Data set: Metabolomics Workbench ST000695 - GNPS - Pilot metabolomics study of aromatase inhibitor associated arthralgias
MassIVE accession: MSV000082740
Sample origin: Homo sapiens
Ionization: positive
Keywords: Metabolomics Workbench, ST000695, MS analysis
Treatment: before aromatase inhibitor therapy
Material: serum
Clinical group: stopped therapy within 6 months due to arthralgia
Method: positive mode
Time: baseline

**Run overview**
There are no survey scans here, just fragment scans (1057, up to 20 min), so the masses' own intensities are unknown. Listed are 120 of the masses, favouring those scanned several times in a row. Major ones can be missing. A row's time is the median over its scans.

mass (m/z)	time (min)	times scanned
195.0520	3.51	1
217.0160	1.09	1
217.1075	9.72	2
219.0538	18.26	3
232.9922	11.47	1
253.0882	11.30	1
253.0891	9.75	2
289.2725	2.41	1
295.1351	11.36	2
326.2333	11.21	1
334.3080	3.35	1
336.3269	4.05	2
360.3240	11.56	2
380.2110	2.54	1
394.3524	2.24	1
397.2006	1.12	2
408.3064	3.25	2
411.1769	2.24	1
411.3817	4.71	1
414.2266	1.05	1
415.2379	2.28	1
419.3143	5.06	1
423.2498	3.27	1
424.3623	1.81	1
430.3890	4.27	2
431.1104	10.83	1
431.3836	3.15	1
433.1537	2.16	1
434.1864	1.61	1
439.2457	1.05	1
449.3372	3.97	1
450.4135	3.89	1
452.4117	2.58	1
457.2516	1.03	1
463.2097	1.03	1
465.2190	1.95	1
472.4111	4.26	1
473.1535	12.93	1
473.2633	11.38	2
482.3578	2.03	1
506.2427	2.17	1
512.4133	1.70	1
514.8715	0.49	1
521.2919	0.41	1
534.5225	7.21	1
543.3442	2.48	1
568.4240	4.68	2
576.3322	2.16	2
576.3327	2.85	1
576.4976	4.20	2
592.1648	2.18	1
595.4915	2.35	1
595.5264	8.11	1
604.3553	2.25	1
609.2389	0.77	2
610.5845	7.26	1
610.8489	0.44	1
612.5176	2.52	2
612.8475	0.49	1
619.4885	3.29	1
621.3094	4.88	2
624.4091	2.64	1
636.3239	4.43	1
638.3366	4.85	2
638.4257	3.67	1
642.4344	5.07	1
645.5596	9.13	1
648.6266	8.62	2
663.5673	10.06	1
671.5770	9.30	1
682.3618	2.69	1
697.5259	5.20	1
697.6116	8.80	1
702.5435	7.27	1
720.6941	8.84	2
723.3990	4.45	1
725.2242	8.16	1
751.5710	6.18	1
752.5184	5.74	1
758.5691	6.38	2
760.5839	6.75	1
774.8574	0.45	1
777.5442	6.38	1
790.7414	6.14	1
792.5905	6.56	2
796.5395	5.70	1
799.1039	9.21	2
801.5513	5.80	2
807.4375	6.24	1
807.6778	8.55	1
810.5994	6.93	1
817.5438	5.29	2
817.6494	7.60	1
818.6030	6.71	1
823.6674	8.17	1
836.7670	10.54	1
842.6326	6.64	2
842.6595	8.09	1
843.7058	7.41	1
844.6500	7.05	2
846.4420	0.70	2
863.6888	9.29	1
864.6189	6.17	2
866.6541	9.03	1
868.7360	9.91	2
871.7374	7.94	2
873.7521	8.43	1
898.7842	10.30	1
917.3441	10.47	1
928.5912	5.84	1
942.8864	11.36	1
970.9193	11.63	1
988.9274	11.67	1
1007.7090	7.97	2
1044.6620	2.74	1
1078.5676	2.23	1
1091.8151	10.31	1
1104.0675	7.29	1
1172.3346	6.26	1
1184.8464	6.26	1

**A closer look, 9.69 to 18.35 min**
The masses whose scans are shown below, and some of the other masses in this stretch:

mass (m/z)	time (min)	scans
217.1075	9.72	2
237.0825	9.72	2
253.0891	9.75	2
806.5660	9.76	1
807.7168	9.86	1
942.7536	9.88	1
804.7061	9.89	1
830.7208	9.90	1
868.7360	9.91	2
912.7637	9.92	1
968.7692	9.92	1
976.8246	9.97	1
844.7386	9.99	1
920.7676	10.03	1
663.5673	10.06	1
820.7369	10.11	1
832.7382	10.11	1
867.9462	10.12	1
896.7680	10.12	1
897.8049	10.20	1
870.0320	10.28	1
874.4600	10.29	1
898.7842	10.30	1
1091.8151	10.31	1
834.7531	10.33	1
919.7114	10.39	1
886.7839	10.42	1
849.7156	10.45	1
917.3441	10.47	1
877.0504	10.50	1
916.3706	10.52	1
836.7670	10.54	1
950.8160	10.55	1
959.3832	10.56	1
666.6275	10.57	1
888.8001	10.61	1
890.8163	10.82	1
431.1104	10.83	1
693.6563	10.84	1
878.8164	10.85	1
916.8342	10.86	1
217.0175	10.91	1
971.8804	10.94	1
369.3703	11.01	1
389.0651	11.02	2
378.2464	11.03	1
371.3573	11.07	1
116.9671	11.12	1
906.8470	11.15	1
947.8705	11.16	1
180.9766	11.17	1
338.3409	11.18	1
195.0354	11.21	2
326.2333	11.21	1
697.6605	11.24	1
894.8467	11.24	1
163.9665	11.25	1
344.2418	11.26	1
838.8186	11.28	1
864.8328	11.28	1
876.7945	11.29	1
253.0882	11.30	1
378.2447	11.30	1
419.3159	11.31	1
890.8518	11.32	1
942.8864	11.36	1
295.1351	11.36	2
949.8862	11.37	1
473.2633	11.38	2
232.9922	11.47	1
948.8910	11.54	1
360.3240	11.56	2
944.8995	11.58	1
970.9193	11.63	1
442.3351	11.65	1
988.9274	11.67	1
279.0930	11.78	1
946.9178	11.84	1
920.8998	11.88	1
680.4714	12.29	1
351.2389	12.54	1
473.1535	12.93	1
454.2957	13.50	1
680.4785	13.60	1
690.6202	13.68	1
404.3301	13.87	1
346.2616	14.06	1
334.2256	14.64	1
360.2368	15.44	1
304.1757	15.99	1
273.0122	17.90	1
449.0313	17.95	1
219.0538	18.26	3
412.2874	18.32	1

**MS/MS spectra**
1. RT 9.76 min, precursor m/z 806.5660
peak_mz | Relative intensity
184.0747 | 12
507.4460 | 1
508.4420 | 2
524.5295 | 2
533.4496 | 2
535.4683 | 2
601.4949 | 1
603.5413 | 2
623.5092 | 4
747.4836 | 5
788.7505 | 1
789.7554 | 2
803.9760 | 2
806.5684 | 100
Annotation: Ion C46H81NO8P+, likely [M+H]+ of C46H80NO8P; structure open. Class: Glycerophospholipids.
Peak assignments:
- 507.4460 C35H57NO+•
- 601.4949 C35H70O5P+
- 806.5684 C46H81NO8P+ precursor

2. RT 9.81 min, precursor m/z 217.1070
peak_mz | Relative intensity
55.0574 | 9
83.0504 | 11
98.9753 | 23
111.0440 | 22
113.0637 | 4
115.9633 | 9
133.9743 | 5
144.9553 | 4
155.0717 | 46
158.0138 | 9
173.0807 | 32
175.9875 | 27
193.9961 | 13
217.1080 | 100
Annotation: Best ion formula, uncertain: C10H17O5+. This spectrum alone may not be enough to confirm it.

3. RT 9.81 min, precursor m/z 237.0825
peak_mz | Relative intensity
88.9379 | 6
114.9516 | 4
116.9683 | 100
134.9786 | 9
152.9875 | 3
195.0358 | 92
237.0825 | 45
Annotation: Reads as inorganic or metal-containing ion.

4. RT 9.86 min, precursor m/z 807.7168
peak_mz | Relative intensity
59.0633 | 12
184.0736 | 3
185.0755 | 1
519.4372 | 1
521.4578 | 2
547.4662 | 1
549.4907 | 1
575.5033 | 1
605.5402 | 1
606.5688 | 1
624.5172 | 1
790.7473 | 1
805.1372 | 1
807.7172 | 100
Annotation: Best ion formula, uncertain: C49H95N2O6+. Another ion of the same compound would help confirm this.

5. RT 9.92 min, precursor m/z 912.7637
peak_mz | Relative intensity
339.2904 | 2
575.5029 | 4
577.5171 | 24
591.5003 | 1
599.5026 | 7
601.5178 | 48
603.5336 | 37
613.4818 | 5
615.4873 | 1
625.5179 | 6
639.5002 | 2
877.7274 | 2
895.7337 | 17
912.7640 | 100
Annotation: Best ion formula, uncertain: C57H102NO7+.
Peak assignments:
- 339.2904 C21H39O3+
- 575.5029 C37H67O4+
- 577.5171 C37H69O4+
- 599.5026 C39H67O4+
- 601.5178 C39H69O4+
- 603.5336 C39H71O4+
- 613.4818 C39H65O5+
- 625.5179 C41H69O4+
- 877.7274 C57H97O6+
- 895.7337 C57H99O7+
- 912.7640 C57H102NO7+ precursor

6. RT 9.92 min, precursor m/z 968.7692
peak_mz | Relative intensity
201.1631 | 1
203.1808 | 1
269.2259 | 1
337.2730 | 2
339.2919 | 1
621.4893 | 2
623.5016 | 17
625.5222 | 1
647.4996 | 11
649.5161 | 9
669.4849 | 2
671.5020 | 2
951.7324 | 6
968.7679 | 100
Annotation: The ion is C63H102NO6+. Class: Glycerolipids.
Peak assignments:
- 201.1631 C15H21+
- 269.2259 C20H29+
- 337.2730 C21H37O3+
- 621.4893 C41H65O4+
- 623.5016 C41H67O4+
- 625.5222 C41H69O4+
- 647.4996 C43H67O4+
- 649.5161 C43H69O4+
- 669.4849 C45H65O4+
- 671.5020 C45H67O4+
- 968.7679 C63H102NO6+ precursor

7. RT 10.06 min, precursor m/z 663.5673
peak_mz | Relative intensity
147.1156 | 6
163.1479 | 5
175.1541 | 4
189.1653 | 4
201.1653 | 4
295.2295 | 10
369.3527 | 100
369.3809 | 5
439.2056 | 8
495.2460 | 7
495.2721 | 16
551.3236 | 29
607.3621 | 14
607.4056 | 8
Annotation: Best ion formula, uncertain: C45H75O3+.
Peak assignments:
- 163.1479 C12H19+
- 189.1653 C14H21+
- 201.1653 C15H21+
- 369.3527 C27H45+

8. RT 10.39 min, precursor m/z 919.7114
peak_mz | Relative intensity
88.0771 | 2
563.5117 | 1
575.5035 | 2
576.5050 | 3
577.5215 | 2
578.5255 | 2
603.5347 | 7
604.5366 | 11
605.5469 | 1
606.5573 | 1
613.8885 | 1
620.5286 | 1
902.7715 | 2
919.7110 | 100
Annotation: Best ion formula, uncertain: C57H100KO6+.
Peak assignments:
- 575.5035 C37H67O4+
- 576.5050 C39H69K+•
- 577.5215 C37H69O4+
- 603.5347 C39H71O4+
- 604.5366 C41H73K+•
- 620.5286 C41H73KO+•
- 919.7110 C57H100KO6+ precursor

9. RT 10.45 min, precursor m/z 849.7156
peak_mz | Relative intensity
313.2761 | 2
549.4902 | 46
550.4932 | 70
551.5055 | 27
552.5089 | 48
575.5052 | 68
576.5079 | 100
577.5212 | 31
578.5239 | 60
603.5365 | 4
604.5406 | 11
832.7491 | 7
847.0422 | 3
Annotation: Best ion formula, uncertain: C52H97O8+.
Peak assignments:
- 549.4902 C35H65O4+
- 551.5055 C35H67O4+
- 575.5052 C37H67O4+
- 576.5079 C37H68O4+•
- 577.5212 C37H69O4+
- 603.5365 C39H71O4+
- 604.5406 C39H72O4+•

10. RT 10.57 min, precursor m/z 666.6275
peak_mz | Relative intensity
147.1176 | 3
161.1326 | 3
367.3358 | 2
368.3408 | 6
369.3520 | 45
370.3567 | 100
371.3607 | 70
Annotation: Best ion formula, uncertain: C46H81O2+. What was isolated is the M+1 isotope of that ion.

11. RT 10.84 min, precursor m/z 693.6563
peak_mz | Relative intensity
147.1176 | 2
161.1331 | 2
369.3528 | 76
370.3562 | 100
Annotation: Best ion formula, uncertain: C48H85O2+.

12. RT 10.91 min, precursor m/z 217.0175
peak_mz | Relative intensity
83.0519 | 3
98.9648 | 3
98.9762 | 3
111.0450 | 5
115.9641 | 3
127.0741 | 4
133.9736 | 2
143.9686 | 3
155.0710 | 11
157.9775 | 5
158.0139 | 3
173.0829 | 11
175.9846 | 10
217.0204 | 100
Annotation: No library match. No confident formula. Fragments with one fitting formula: 111.0450 C6H7O2+.

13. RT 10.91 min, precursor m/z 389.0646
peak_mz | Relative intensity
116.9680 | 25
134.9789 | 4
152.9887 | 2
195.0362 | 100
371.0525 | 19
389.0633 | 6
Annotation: Possibly a dimer of the ion at 195.0362. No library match. No confident formula.

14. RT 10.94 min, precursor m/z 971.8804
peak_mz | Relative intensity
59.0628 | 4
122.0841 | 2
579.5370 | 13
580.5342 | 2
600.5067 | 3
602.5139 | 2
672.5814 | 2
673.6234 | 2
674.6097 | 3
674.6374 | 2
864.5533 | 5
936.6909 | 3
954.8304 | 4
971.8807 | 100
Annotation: Best ion formula, uncertain: C61H115N2O6+. Another ion of the same compound would help confirm this.
Peak assignments:
- 122.0841 C7H10N2+•
- 579.5370 C37H71O4+
- 602.5139 C38H68NO4+
- 672.5814 C42H76N2O4+•
- 673.6234 C43H81N2O3+
- 674.6097 C43H80NO4+
- 674.6374 C43H82N2O3+•
- 971.8807 C61H115N2O6+ precursor

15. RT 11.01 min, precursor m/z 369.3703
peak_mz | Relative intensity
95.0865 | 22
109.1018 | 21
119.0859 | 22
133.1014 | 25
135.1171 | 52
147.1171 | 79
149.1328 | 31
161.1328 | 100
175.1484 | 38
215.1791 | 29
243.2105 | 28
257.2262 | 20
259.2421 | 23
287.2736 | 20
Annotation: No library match. Candidate ion formulas, none certain: C24H49O2+, score 0.15. Fragments with one fitting formula: 161.1328 C12H17+, 149.1328 C11H17+, 147.1171 C11H15+, 135.1171 C10H15+, 133.1014 C10H13+, 119.0859 C9H11+, 109.1018 C8H13+, 95.0865 C7H11+.

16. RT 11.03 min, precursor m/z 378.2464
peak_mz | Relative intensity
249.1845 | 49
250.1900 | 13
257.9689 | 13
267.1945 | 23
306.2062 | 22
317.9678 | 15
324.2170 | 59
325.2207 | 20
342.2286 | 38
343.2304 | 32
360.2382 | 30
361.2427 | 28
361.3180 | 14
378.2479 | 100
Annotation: Best ion formula, uncertain: C18H36NO7+. This scan alone may not settle the call.
Peak assignments:
- 249.1845 C16H25O2+
- 267.1945 C16H27O3+
- 306.2062 C18H28NO3+
- 324.2170 C18H30NO4+
- 342.2286 C18H32NO5+
- 360.2382 C18H34NO6+
- 378.2479 C18H36NO7+ precursor

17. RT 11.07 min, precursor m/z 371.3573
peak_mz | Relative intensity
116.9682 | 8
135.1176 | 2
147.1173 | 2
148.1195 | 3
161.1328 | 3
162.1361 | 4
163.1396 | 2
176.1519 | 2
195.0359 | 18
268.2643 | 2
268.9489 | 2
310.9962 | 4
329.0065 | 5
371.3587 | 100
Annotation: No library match. No confident formula. Fragments with one fitting formula: 161.1328 C12H17+, 147.1173 C11H15+, 135.1176 C10H15+.

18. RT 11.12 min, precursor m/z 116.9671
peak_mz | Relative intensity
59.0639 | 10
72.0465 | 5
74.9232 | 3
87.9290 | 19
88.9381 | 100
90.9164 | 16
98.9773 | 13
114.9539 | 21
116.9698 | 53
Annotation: Reads as inorganic or metal-containing ion.

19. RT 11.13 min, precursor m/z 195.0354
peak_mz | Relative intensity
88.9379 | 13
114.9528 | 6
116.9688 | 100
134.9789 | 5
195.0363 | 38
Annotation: Reads as inorganic or metal-containing ion.

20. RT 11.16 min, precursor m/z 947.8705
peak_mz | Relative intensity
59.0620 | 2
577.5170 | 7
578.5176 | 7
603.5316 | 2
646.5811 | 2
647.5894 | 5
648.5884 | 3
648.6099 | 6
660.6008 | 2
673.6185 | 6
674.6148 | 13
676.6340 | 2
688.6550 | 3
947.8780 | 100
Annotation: The ion is C59H115N2O6+. Another ion of the same compound would help confirm this.
Peak assignments:
- 578.5176 C36H68NO4+
- 646.5811 C41H76NO4+
- 647.5894 C37H79N2O6+
- 673.6185 C44H81O4+
- 947.8780 C59H115N2O6+ precursor

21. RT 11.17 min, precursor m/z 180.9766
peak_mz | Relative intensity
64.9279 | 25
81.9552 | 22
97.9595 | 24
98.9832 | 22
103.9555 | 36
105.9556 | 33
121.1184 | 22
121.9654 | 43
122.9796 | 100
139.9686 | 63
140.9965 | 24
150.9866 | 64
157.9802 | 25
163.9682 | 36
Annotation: Reads as inorganic or metal-containing ion.

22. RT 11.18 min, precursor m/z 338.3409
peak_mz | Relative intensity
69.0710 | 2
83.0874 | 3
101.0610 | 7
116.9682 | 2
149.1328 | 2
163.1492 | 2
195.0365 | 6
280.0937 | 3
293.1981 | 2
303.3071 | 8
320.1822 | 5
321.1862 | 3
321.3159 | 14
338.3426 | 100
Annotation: The ion is C22H44NO+.

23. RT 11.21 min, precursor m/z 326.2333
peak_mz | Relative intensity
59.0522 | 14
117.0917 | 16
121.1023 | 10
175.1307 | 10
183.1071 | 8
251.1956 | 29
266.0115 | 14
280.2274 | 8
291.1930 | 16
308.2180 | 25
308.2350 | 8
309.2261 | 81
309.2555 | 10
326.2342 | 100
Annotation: Best ion formula, uncertain: C18H32NO4+. This scan alone may not settle the call.

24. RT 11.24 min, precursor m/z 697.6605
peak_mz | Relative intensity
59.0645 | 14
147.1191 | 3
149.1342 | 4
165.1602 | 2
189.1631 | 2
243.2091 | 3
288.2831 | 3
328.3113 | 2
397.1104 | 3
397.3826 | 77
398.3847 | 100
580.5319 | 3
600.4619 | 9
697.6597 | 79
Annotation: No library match. Candidate ion formulas, none certain: C46H85N2O2+, score 0.70.

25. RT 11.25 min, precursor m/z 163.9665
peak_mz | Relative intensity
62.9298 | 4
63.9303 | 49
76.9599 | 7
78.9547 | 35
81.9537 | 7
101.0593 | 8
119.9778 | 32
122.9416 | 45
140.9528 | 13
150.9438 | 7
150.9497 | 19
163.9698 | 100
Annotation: Reads as inorganic or metal-containing ion.

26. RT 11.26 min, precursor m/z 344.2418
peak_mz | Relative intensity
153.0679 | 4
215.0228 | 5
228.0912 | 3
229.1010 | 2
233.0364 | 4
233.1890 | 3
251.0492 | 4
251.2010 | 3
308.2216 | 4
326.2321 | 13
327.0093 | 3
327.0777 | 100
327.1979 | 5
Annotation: Best ion formula, uncertain: C18H34NO5+. Another ion of the same compound would help confirm this. Some main peaks are unassigned, so the spectrum may be mixed.

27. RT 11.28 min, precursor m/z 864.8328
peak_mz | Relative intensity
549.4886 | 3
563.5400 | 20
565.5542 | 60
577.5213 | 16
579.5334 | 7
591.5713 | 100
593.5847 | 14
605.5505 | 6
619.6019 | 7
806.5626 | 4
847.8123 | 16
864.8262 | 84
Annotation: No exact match. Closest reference: TG O-50:1 ([M+NH4]+ 836.8066), shifted by +28.0313 (+C2H4). Likely C55H106O5, observed as [M+NH4]+. Probably C2H4 more (chain two carbons longer, or two methyls); the site is not known. The formula is firmer than the structure.
Peak assignments:
- 563.5400 C37H71O3+
- 565.5542 C37H73O3+
- 579.5334 C37H71O4+
- 591.5713 C39H75O3+
- 593.5847 C39H77O3+
- 619.6019 C41H79O3+

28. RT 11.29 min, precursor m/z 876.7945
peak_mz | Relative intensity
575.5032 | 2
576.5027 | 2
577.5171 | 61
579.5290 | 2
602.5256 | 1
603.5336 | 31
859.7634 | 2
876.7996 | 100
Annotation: Ion C55H106NO6+, likely [M+NH4]+ of C55H102O6; structure open. Class: Glycerolipids.
Peak assignments:
- 577.5171 C37H69O4+
- 603.5336 C39H71O4+
- 876.7996 C55H106NO6+ precursor

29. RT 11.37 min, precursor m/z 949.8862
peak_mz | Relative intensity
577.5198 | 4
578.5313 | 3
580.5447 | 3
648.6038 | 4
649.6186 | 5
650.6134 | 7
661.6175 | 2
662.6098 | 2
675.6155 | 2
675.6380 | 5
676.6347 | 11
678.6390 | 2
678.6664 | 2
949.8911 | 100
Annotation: The ion is C59H117N2O6+. Another ion of the same compound would help confirm this.
Peak assignments:
- 649.6186 C42H81O4+
- 650.6134 C41H80NO4+
- 661.6175 C43H81O4+
- 662.6098 C42H80NO4+
- 675.6155 C43H81NO4+•
- 675.6380 C43H83N2O3+
- 949.8911 C59H117N2O6+ precursor

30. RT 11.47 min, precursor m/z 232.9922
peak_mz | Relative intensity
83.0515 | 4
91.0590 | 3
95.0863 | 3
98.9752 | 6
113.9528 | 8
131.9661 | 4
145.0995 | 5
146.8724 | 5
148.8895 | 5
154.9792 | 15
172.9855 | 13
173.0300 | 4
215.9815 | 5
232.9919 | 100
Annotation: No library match. No confident formula.

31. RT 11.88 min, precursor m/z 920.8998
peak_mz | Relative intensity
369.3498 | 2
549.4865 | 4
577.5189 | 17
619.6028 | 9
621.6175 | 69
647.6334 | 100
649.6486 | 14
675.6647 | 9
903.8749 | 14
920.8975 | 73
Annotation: Best ion formula, uncertain: C59H118NO5+.
Peak assignments:
- 619.6028 C41H79O3+
- 621.6175 C41H81O3+
- 647.6334 C43H83O3+
- 649.6486 C43H85O3+
- 675.6647 C45H87O3+
- 903.8749 C59H115O5+
- 920.8975 C59H118NO5+ precursor

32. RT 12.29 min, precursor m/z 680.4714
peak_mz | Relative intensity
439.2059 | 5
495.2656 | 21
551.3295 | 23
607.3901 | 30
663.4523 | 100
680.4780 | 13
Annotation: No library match. Candidate ion formulas, none certain: C35H70NO9S+, score 0.09.

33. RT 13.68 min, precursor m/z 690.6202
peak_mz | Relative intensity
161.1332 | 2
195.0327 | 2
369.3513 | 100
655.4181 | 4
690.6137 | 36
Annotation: Lipid: CE 20:4 (C47H76O2, [M+NH4]+). Double-bond position and branching are not determined.
Peak assignments:
- 369.3513 C27H45+
- 690.6137 C47H80NO2+ precursor

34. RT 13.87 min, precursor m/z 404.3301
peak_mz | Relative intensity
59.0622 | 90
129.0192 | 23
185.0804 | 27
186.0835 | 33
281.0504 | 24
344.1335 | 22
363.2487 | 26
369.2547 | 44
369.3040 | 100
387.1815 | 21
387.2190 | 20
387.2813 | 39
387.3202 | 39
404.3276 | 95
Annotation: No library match. No confident formula. Fragments with one fitting formula: 129.0192 C5H5O4+.

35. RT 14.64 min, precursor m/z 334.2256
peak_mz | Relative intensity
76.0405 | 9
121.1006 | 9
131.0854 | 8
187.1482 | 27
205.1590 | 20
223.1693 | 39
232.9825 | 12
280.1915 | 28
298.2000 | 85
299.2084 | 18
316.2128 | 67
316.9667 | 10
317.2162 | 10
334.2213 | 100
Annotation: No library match. No confident formula. Fragments with one fitting formula: 131.0854 C10H11+, 76.0405 C2H6NO2+.

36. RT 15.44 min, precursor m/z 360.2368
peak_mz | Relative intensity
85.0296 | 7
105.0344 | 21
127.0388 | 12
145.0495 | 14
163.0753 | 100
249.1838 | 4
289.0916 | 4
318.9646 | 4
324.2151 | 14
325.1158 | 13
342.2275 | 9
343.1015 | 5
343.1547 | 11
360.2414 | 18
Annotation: Best formula C18H33NO6 as [M+H]+; not identified further.
Peak assignments:
- 85.0296 C4H5O2+
- 105.0344 C7H5O+
- 127.0388 C6H7O3+
- 145.0495 C6H9O4+
- 163.0753 C10H11O2+
- 324.2151 C18H30NO4+
- 342.2275 C18H32NO5+
- 360.2414 C18H34NO6+ precursor

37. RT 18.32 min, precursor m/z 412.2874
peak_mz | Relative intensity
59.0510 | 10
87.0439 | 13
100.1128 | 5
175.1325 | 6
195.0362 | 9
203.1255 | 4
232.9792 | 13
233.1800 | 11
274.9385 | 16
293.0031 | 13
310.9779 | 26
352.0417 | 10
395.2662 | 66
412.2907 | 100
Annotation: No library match. No confident formula. Fragments with one fitting formula: 100.1128 C6H14N+, 87.0439 C4H7O2+.

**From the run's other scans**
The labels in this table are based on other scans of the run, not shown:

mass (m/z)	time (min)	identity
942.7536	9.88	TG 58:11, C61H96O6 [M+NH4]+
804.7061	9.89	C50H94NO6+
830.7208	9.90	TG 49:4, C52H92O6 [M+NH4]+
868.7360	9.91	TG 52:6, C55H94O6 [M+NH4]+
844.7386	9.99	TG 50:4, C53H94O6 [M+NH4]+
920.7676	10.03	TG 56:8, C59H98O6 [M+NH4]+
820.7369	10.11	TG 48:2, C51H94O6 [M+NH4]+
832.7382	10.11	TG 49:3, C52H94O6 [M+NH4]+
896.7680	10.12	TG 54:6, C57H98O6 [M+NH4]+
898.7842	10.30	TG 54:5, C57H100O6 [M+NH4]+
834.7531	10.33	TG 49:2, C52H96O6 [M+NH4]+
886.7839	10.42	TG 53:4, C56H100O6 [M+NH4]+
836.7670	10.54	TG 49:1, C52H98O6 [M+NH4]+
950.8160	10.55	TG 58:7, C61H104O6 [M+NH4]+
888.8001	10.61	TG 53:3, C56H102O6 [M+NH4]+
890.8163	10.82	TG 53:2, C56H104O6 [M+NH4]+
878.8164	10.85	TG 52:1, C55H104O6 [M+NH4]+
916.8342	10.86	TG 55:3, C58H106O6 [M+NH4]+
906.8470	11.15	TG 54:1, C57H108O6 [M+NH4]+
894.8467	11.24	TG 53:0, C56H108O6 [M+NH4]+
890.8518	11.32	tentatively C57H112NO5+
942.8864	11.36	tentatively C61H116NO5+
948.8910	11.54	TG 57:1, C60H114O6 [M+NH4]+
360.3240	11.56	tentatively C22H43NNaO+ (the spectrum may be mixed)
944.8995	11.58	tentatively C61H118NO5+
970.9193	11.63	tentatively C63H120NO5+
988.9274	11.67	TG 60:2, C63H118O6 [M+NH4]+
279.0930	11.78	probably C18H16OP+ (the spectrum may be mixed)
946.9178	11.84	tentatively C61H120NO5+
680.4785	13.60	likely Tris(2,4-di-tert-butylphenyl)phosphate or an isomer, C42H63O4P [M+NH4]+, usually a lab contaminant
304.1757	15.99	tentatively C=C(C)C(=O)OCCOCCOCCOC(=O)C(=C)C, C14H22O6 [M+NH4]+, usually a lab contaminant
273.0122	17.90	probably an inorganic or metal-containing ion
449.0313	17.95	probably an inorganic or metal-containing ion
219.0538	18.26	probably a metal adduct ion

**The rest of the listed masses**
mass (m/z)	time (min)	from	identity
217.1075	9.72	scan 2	tentatively C10H17O5+
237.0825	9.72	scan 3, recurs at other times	probably an inorganic or metal-containing ion (perhaps background, or a peak's tail)
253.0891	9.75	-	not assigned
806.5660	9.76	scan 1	probably C46H80NO8P [M+H]+
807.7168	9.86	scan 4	tentatively C49H95N2O6+
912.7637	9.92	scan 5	tentatively C57H102NO7+
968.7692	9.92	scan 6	C63H102NO6+
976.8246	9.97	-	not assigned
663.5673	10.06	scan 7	tentatively C45H75O3+
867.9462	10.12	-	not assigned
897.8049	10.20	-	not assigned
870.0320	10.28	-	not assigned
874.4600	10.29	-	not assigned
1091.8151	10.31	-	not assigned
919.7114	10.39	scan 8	tentatively C57H100KO6+
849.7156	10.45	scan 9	tentatively C52H97O8+
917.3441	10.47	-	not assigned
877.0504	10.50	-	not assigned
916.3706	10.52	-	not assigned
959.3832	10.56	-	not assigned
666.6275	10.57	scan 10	perhaps an isotope peak of C46H81O2+
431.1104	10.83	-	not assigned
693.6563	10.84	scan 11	tentatively C48H85O2+
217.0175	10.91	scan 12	not assigned
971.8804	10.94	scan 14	tentatively C61H115N2O6+
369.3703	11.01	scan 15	not assigned
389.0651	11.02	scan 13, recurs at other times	not assigned (perhaps background, or a peak's tail)
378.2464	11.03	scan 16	tentatively C18H36NO7+
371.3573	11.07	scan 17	not assigned
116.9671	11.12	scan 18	probably an inorganic or metal-containing ion
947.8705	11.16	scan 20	probably C59H115N2O6+
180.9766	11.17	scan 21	probably an inorganic or metal-containing ion
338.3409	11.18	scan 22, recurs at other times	probably C22H44NO+ (perhaps background, or a peak's tail)
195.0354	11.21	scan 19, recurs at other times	probably an inorganic or metal-containing ion (perhaps background, or a peak's tail)
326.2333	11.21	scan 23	tentatively C18H32NO4+
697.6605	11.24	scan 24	not assigned
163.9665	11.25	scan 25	probably an inorganic or metal-containing ion
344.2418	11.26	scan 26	tentatively C18H34NO5+ (the spectrum may be mixed)
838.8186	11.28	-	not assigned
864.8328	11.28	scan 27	probably C55H106O5 [M+NH4]+
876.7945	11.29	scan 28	probably C55H102O6 [M+NH4]+
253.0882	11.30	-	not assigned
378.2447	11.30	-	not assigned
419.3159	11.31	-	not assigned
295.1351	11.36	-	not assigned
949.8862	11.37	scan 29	probably C59H117N2O6+
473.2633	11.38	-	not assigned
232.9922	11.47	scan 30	not assigned
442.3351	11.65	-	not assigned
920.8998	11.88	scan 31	tentatively C59H118NO5+
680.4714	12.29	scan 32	not assigned
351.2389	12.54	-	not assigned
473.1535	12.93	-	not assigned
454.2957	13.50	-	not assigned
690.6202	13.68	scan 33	CE 20:4, C47H76O2 [M+NH4]+
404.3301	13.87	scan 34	not assigned
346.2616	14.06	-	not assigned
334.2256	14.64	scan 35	not assigned
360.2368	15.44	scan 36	probably C18H33NO6 [M+H]+
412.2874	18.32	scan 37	not assigned